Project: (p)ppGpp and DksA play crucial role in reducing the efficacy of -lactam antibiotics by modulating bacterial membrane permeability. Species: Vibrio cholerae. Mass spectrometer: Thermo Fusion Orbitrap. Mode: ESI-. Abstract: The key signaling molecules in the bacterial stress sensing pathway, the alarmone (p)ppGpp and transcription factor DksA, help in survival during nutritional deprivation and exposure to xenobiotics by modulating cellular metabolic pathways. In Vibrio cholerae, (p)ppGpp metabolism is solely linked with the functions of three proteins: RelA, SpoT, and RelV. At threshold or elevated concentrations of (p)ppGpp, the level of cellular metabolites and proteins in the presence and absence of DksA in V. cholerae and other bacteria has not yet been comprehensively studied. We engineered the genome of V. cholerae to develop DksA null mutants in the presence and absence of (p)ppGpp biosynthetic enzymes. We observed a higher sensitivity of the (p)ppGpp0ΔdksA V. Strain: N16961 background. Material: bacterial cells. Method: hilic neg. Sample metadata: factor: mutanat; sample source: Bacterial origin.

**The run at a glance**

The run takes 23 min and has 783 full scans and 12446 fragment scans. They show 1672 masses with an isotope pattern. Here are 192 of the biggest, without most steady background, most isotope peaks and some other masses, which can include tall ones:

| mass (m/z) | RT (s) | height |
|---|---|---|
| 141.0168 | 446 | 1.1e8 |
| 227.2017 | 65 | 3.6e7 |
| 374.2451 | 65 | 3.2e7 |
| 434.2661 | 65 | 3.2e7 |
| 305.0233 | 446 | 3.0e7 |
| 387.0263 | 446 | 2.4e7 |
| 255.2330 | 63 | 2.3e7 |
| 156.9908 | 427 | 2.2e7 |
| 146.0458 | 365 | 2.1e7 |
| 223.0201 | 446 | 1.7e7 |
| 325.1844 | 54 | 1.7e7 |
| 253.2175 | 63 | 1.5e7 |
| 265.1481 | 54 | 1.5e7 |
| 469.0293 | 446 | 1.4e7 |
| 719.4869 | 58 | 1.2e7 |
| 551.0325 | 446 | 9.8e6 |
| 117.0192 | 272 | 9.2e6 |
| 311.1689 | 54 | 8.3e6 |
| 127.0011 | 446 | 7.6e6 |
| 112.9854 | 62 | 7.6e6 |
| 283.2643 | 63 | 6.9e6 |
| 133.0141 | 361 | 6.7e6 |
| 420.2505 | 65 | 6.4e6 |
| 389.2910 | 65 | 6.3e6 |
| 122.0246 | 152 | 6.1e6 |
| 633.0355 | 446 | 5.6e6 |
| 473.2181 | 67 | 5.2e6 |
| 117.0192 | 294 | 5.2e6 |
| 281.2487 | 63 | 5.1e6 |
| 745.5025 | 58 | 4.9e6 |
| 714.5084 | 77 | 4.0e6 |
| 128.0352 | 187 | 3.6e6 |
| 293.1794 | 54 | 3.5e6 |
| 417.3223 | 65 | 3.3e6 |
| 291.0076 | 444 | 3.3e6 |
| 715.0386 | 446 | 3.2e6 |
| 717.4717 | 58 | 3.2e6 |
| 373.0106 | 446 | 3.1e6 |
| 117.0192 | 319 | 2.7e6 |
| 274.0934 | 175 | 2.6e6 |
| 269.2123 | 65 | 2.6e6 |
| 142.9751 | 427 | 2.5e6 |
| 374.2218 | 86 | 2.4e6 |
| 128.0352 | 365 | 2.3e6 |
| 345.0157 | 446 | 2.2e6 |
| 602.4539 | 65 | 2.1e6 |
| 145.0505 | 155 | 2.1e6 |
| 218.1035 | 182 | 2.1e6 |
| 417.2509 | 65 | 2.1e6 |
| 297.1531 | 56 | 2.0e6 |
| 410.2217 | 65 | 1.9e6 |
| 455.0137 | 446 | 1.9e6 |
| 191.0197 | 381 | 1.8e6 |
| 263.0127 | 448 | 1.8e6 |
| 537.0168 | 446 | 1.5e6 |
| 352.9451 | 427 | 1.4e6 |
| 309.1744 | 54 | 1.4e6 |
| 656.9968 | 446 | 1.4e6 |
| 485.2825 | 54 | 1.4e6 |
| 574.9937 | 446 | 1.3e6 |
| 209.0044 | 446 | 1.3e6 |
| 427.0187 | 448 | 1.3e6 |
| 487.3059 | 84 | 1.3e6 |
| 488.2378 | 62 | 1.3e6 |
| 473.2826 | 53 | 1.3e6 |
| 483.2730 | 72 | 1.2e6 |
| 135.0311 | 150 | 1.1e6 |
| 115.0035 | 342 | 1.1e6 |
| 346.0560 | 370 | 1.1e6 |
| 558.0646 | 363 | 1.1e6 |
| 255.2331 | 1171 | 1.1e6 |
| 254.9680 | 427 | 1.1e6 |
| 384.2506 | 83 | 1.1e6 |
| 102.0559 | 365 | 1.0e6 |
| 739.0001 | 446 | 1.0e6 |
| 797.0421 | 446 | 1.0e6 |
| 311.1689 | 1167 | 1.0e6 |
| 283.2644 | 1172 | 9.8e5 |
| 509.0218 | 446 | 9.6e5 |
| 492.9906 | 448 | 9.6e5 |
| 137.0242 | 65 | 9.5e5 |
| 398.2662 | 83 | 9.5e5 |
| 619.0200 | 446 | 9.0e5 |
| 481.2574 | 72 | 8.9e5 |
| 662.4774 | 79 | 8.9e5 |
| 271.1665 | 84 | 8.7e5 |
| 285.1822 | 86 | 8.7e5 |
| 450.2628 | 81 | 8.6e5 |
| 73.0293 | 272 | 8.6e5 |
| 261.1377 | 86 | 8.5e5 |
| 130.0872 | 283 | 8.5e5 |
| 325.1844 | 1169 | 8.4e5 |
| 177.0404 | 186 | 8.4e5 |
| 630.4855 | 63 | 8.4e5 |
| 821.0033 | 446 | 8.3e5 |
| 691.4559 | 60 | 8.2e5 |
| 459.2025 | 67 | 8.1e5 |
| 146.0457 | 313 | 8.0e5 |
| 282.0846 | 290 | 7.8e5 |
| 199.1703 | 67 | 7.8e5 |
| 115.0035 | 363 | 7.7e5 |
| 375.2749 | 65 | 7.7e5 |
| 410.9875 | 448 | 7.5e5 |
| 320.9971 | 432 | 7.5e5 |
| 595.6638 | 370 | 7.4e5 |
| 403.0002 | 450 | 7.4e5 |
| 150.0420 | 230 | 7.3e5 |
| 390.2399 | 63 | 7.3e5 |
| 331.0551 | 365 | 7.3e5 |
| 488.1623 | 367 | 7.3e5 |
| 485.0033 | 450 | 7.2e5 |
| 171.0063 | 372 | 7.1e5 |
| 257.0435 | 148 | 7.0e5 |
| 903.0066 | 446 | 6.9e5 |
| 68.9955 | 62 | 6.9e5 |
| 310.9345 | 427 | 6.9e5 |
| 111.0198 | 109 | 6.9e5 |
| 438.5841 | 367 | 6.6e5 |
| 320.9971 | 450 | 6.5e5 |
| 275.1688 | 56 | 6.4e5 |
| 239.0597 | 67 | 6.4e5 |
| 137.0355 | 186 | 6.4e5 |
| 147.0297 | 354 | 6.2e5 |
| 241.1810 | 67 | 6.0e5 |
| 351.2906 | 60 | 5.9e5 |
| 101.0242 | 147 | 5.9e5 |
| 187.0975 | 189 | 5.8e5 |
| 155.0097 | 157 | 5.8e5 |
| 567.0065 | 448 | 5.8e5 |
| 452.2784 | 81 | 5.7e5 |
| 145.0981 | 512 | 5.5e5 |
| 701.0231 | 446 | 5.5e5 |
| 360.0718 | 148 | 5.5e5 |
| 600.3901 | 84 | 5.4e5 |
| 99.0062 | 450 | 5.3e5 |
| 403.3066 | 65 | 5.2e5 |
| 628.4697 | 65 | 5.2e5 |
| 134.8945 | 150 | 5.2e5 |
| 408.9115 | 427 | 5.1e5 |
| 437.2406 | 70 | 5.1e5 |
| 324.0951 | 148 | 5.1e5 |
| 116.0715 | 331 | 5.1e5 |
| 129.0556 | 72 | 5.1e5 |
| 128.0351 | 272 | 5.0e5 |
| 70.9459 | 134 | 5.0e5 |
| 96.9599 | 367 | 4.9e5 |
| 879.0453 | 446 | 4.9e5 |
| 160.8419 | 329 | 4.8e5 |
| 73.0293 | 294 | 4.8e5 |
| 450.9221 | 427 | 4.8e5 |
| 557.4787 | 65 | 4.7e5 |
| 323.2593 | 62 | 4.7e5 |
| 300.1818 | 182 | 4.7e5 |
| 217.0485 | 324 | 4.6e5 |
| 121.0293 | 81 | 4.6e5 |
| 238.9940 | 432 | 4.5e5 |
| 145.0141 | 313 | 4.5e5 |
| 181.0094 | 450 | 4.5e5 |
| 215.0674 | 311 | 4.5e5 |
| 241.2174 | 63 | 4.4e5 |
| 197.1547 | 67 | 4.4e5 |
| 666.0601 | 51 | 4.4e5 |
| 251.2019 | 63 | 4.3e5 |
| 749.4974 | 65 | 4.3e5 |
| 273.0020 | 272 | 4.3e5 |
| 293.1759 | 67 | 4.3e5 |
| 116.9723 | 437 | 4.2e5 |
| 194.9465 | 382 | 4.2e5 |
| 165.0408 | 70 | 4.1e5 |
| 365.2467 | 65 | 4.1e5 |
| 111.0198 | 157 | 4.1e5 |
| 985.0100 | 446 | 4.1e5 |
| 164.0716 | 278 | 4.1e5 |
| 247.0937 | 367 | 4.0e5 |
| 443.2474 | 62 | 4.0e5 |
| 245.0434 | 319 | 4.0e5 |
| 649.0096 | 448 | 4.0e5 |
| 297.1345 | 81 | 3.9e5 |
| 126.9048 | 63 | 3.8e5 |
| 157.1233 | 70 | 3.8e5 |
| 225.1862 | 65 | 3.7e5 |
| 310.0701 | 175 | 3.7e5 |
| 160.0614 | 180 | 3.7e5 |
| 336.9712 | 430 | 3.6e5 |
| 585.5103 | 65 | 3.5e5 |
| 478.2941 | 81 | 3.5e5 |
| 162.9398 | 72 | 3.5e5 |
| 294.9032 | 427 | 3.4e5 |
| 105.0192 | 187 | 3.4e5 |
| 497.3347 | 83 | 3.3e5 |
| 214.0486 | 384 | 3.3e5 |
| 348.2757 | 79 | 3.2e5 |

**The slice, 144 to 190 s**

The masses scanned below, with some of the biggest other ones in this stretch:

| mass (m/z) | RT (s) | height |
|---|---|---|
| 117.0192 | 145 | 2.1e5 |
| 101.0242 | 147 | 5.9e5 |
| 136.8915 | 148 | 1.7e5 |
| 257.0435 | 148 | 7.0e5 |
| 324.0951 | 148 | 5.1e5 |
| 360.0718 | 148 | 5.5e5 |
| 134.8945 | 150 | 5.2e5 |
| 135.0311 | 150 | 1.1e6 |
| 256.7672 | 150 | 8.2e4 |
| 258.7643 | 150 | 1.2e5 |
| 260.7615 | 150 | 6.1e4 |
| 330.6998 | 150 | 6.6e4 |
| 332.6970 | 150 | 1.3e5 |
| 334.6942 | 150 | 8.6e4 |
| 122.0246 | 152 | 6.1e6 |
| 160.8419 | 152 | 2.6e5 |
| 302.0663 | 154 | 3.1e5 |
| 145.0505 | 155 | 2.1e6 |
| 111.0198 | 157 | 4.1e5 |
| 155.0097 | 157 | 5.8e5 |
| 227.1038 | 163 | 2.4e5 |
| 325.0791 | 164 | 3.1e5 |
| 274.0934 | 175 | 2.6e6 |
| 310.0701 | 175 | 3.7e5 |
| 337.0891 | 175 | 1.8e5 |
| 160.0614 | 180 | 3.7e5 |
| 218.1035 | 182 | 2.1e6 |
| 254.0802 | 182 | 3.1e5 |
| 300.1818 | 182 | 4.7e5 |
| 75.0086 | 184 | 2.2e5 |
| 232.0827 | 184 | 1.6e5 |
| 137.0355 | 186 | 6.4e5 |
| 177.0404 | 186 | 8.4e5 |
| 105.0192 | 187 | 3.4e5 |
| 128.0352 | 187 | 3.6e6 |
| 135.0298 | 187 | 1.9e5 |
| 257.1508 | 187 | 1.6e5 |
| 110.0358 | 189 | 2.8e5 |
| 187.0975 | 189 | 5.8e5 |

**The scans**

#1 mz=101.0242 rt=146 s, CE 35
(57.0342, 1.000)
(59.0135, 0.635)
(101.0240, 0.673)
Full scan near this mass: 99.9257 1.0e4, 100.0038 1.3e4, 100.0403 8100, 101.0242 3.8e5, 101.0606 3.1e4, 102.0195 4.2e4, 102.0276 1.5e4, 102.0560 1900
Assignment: Likely formula C4H6O3 ([M-H]-, ion C4H5O3-).
Peak assignments: 57.0342 = C3H5O- | 59.0135 = C2H3O2- | 101.0240 = C4H5O3- (precursor)
Chance of each structure for C4H6O3 [M-H]-: 2-hydroxy-2-butenoic acid, CC=C(O)C(=O)O 0.04 | T-HCA, O=C(O)C=CCO 0.04 | 3-hydroxybut-2-enoic acid, CC(O)=CC(=O)O 0.03 | none of these 0.89

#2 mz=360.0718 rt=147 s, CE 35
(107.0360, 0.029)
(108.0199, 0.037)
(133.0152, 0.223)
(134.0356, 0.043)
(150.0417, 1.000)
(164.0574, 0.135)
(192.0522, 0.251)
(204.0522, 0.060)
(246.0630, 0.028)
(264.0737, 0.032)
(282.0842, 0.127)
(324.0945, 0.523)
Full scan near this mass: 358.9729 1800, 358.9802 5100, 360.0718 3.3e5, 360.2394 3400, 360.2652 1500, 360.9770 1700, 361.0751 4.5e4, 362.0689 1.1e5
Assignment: Likely formula C12H15N5O6 ([M+Cl]-, ion C12H15ClN5O6-). Class: Purine nucleosides.
Peak assignments: 134.0356 = C6H4N3O- | 150.0417 = C5H4N5O- | 164.0574 = C6H6N5O- | 192.0522 = C7H6N5O2- | 204.0522 = C8H6N5O2- | 282.0842 = C10H12N5O5- | 324.0945 = C12H14N5O6-
Chance of each structure for C12H15N5O6 [M+Cl]-: CC(=O)OCC1OC(n2cnc3c(=O)[nH]c(N)nc32)C(O)C1O 0.18 | CC(=O)Nc1nc2c(ncn2C2OC(CO)C(O)C2O)c(=O)[nH]1 0.06 | none of these 0.76

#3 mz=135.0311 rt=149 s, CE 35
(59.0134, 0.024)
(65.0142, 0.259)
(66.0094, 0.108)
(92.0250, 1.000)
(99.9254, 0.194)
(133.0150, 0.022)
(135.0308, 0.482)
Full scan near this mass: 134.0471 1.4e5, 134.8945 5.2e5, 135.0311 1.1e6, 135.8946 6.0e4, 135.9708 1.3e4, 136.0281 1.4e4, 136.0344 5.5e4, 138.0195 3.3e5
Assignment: Likely formula C5H4N4O ([M-H]-, ion C5H3N4O-). Class: Imidazopyrimidines.
Peak assignments: 65.0142 = C3HN2- | 92.0250 = C4H2N3- | 135.0308 = C5H3N4O- (precursor)
Chance of each structure for C5H4N4O [M-H]-: Hypoxanthine, Oc1ncnc2nc[nH]c12 0.26 | Allopurinol, Oc1ncnc2n[nH]cc12 0.16 | 2-Hydroxypurine, O=c1ncc2[nH]cnc2[nH]1 0.05 | none of these 0.53

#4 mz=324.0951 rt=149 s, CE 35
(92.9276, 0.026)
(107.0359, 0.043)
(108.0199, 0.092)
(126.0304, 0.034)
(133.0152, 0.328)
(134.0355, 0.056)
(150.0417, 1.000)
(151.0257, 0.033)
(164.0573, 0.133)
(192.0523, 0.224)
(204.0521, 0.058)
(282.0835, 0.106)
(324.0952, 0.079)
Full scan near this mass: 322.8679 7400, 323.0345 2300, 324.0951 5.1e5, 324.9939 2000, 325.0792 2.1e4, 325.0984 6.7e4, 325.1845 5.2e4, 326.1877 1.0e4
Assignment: Appears at about the same time as scan 2, and the two masses fit one molecule, C12H15N5O6, as [M+Cl]- there and [M-H]- here. That would make the ion C12H14N5O6-.
Peak assignments: 107.0359 = C4H3N4- | 108.0199 = C4H2N3O- | 134.0355 = C6H4N3O- | 150.0417 = C5H4N5O- | 164.0573 = C6H6N5O- | 192.0523 = C7H6N5O2- | 204.0521 = C8H6N5O2- | 282.0835 = C10H12N5O5- | 324.0952 = C12H14N5O6- (precursor)

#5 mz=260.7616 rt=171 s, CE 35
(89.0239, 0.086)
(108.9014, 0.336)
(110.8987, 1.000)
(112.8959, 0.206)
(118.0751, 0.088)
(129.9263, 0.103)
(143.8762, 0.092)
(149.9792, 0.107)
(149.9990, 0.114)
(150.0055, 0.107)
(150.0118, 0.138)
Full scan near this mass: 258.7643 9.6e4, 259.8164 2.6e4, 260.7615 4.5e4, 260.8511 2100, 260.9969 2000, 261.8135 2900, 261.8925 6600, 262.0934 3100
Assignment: Likely inorganic or metal-containing ion.

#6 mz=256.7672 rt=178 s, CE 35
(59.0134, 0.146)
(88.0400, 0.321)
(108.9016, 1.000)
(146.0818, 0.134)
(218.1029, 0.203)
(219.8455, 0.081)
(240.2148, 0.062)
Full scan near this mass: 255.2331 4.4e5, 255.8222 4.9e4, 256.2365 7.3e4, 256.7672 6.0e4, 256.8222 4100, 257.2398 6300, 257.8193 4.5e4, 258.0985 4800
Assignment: Likely inorganic or metal-containing ion. This scan alone may not settle the call. The spectrum may be mixed.

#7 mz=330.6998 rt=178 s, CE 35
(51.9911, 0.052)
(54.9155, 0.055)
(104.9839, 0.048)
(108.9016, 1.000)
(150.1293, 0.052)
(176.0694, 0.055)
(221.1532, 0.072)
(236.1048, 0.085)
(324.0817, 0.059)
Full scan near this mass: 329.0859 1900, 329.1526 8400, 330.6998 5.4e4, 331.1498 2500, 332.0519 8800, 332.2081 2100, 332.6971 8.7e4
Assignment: Likely inorganic or metal-containing ion. This scan alone may not settle the call.

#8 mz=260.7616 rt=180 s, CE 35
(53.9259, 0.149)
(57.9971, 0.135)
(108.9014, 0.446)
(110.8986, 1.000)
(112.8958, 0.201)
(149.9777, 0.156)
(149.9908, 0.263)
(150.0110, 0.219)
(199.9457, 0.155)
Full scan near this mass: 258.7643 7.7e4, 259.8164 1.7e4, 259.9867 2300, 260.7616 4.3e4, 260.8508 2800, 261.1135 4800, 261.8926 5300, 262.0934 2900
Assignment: Likely inorganic or metal-containing ion. This scan alone may not settle the call.

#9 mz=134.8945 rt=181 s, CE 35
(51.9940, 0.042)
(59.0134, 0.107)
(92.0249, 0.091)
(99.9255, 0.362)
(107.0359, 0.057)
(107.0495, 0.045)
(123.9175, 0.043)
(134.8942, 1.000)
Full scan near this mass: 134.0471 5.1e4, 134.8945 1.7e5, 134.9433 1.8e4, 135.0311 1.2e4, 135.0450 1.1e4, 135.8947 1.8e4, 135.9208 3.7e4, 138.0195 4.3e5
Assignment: No formula scored well. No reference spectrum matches.

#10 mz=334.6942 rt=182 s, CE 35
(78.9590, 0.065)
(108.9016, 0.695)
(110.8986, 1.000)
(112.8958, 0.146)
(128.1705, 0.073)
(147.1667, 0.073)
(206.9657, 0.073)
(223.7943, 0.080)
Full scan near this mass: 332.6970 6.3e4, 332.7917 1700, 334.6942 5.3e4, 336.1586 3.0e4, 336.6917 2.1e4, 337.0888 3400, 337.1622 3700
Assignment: Likely inorganic or metal-containing ion.

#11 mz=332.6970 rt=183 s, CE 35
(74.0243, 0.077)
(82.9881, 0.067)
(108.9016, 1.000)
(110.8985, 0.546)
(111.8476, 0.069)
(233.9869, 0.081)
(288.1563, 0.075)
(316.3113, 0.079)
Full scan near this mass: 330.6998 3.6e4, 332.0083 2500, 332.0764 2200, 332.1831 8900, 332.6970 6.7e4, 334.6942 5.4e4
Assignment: Likely inorganic or metal-containing ion.

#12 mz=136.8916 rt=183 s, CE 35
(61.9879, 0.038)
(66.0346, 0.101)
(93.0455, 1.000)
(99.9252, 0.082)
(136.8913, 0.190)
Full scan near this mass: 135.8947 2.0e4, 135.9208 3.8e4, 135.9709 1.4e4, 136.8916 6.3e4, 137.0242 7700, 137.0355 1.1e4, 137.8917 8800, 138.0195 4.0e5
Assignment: No formula scored well. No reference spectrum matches.

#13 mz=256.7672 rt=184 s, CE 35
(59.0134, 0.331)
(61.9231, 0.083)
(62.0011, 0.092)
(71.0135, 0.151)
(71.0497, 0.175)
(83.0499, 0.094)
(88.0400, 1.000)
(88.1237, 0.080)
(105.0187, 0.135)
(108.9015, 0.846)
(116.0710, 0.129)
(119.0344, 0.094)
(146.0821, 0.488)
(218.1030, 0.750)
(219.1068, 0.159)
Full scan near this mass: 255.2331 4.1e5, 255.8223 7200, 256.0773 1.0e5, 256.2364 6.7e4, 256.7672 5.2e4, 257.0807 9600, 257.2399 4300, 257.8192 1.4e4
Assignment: Likely inorganic or metal-containing ion. This scan alone may not settle the call. The spectrum may be mixed.

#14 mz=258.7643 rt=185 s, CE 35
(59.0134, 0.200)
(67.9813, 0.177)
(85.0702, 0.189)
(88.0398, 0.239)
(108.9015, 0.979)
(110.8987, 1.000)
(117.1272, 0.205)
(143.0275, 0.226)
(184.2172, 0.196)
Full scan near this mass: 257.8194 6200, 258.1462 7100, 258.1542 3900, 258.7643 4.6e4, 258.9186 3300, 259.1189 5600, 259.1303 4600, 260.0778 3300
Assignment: Likely inorganic or metal-containing ion.

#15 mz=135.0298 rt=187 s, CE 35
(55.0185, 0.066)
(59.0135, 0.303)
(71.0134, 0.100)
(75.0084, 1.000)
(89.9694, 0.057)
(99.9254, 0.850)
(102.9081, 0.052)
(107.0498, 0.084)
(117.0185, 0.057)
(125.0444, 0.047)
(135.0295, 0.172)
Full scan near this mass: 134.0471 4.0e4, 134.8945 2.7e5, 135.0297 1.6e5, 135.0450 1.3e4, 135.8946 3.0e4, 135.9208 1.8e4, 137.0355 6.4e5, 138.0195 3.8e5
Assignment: Ion formula C4H7O5-; adduct and structure open.
Peak assignments: 55.0185 = C3H3O- | 59.0135 = C2H3O2- | 71.0134 = C3H3O2- | 75.0084 = C2H3O3- | 117.0185 = C4H5O4- | 135.0295 = C4H7O5- (precursor)

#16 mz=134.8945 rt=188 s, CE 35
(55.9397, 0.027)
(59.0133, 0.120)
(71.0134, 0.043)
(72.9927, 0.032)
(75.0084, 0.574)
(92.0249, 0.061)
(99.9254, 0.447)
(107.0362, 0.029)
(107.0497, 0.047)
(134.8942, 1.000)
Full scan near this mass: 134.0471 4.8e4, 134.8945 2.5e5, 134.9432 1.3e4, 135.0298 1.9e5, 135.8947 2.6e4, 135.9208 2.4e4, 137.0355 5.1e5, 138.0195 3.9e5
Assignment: No formula scored well. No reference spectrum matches.

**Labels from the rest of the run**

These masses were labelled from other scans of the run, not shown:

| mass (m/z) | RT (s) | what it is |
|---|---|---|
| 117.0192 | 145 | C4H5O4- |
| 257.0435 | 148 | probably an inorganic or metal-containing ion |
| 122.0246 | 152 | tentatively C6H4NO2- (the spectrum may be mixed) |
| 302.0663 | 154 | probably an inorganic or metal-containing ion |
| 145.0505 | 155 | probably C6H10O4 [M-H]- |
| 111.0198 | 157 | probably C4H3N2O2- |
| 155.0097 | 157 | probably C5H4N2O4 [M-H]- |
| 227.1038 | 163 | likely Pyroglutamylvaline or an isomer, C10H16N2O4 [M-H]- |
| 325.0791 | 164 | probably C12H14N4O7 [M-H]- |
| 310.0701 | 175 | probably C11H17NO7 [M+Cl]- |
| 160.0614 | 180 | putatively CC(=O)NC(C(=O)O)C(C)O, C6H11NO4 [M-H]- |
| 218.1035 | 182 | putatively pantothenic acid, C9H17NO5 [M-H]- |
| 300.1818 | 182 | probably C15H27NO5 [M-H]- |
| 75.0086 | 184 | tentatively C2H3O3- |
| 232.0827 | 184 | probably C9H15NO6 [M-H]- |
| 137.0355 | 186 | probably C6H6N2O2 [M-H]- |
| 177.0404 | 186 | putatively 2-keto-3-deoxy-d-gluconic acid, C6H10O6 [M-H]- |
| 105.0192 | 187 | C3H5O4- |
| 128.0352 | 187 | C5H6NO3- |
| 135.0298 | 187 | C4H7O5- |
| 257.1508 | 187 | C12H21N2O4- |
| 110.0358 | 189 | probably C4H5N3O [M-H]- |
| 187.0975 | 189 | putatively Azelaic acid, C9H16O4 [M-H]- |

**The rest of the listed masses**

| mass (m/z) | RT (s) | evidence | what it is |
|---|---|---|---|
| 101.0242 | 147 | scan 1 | probably C4H6O3 [M-H]- |
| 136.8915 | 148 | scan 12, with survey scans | probably an isotope peak of 134.8945 |
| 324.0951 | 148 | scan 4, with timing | probably [M-H]- of the molecule that gives 360.0718 (C12H15N5O6) |
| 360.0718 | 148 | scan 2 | probably C12H15N5O6 [M+Cl]- |
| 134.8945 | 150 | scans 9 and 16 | not assigned |
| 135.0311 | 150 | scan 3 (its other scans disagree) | probably C5H4N4O [M-H]- |
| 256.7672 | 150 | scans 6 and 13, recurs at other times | probably an inorganic or metal-containing ion (perhaps background, or a peak's tail) |
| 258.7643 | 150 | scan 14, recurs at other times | probably an inorganic or metal-containing ion (perhaps background, or a peak's tail) |
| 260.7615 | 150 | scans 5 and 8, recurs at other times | probably an inorganic or metal-containing ion (perhaps background, or a peak's tail) |
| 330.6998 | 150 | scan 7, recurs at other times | probably an inorganic or metal-containing ion (perhaps background, or a peak's tail) |
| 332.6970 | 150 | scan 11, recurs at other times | probably an inorganic or metal-containing ion (perhaps background, or a peak's tail) |
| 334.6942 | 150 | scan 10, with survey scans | probably an isotope peak of 332.6970 |
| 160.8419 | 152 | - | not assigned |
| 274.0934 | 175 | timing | probably [M-H]- of the molecule that gives 310.0701 (C11H17NO7) |
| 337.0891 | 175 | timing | probably [M+NO3]- of the molecule that gives 310.0701 (C11H17NO7) |
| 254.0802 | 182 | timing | probably [M+Cl]- of the molecule that gives 218.1035 (putatively pantothenic acid) |

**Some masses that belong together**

- At 148 s, 2 masses probably come from one molecule, C12H15N5O6: 360.0718 [M+Cl]- and 324.0951 [M-H]-.
- At 175 s, 3 masses probably come from one molecule, C11H17NO7: 310.0701 [M+Cl]-, 274.0934 [M-H]- and 337.0891 [M+NO3]-.
- At 182 s, 2 masses probably come from one molecule, putatively pantothenic acid (C9H17NO5): 218.1035 [M-H]- and 254.0802 [M+Cl]-.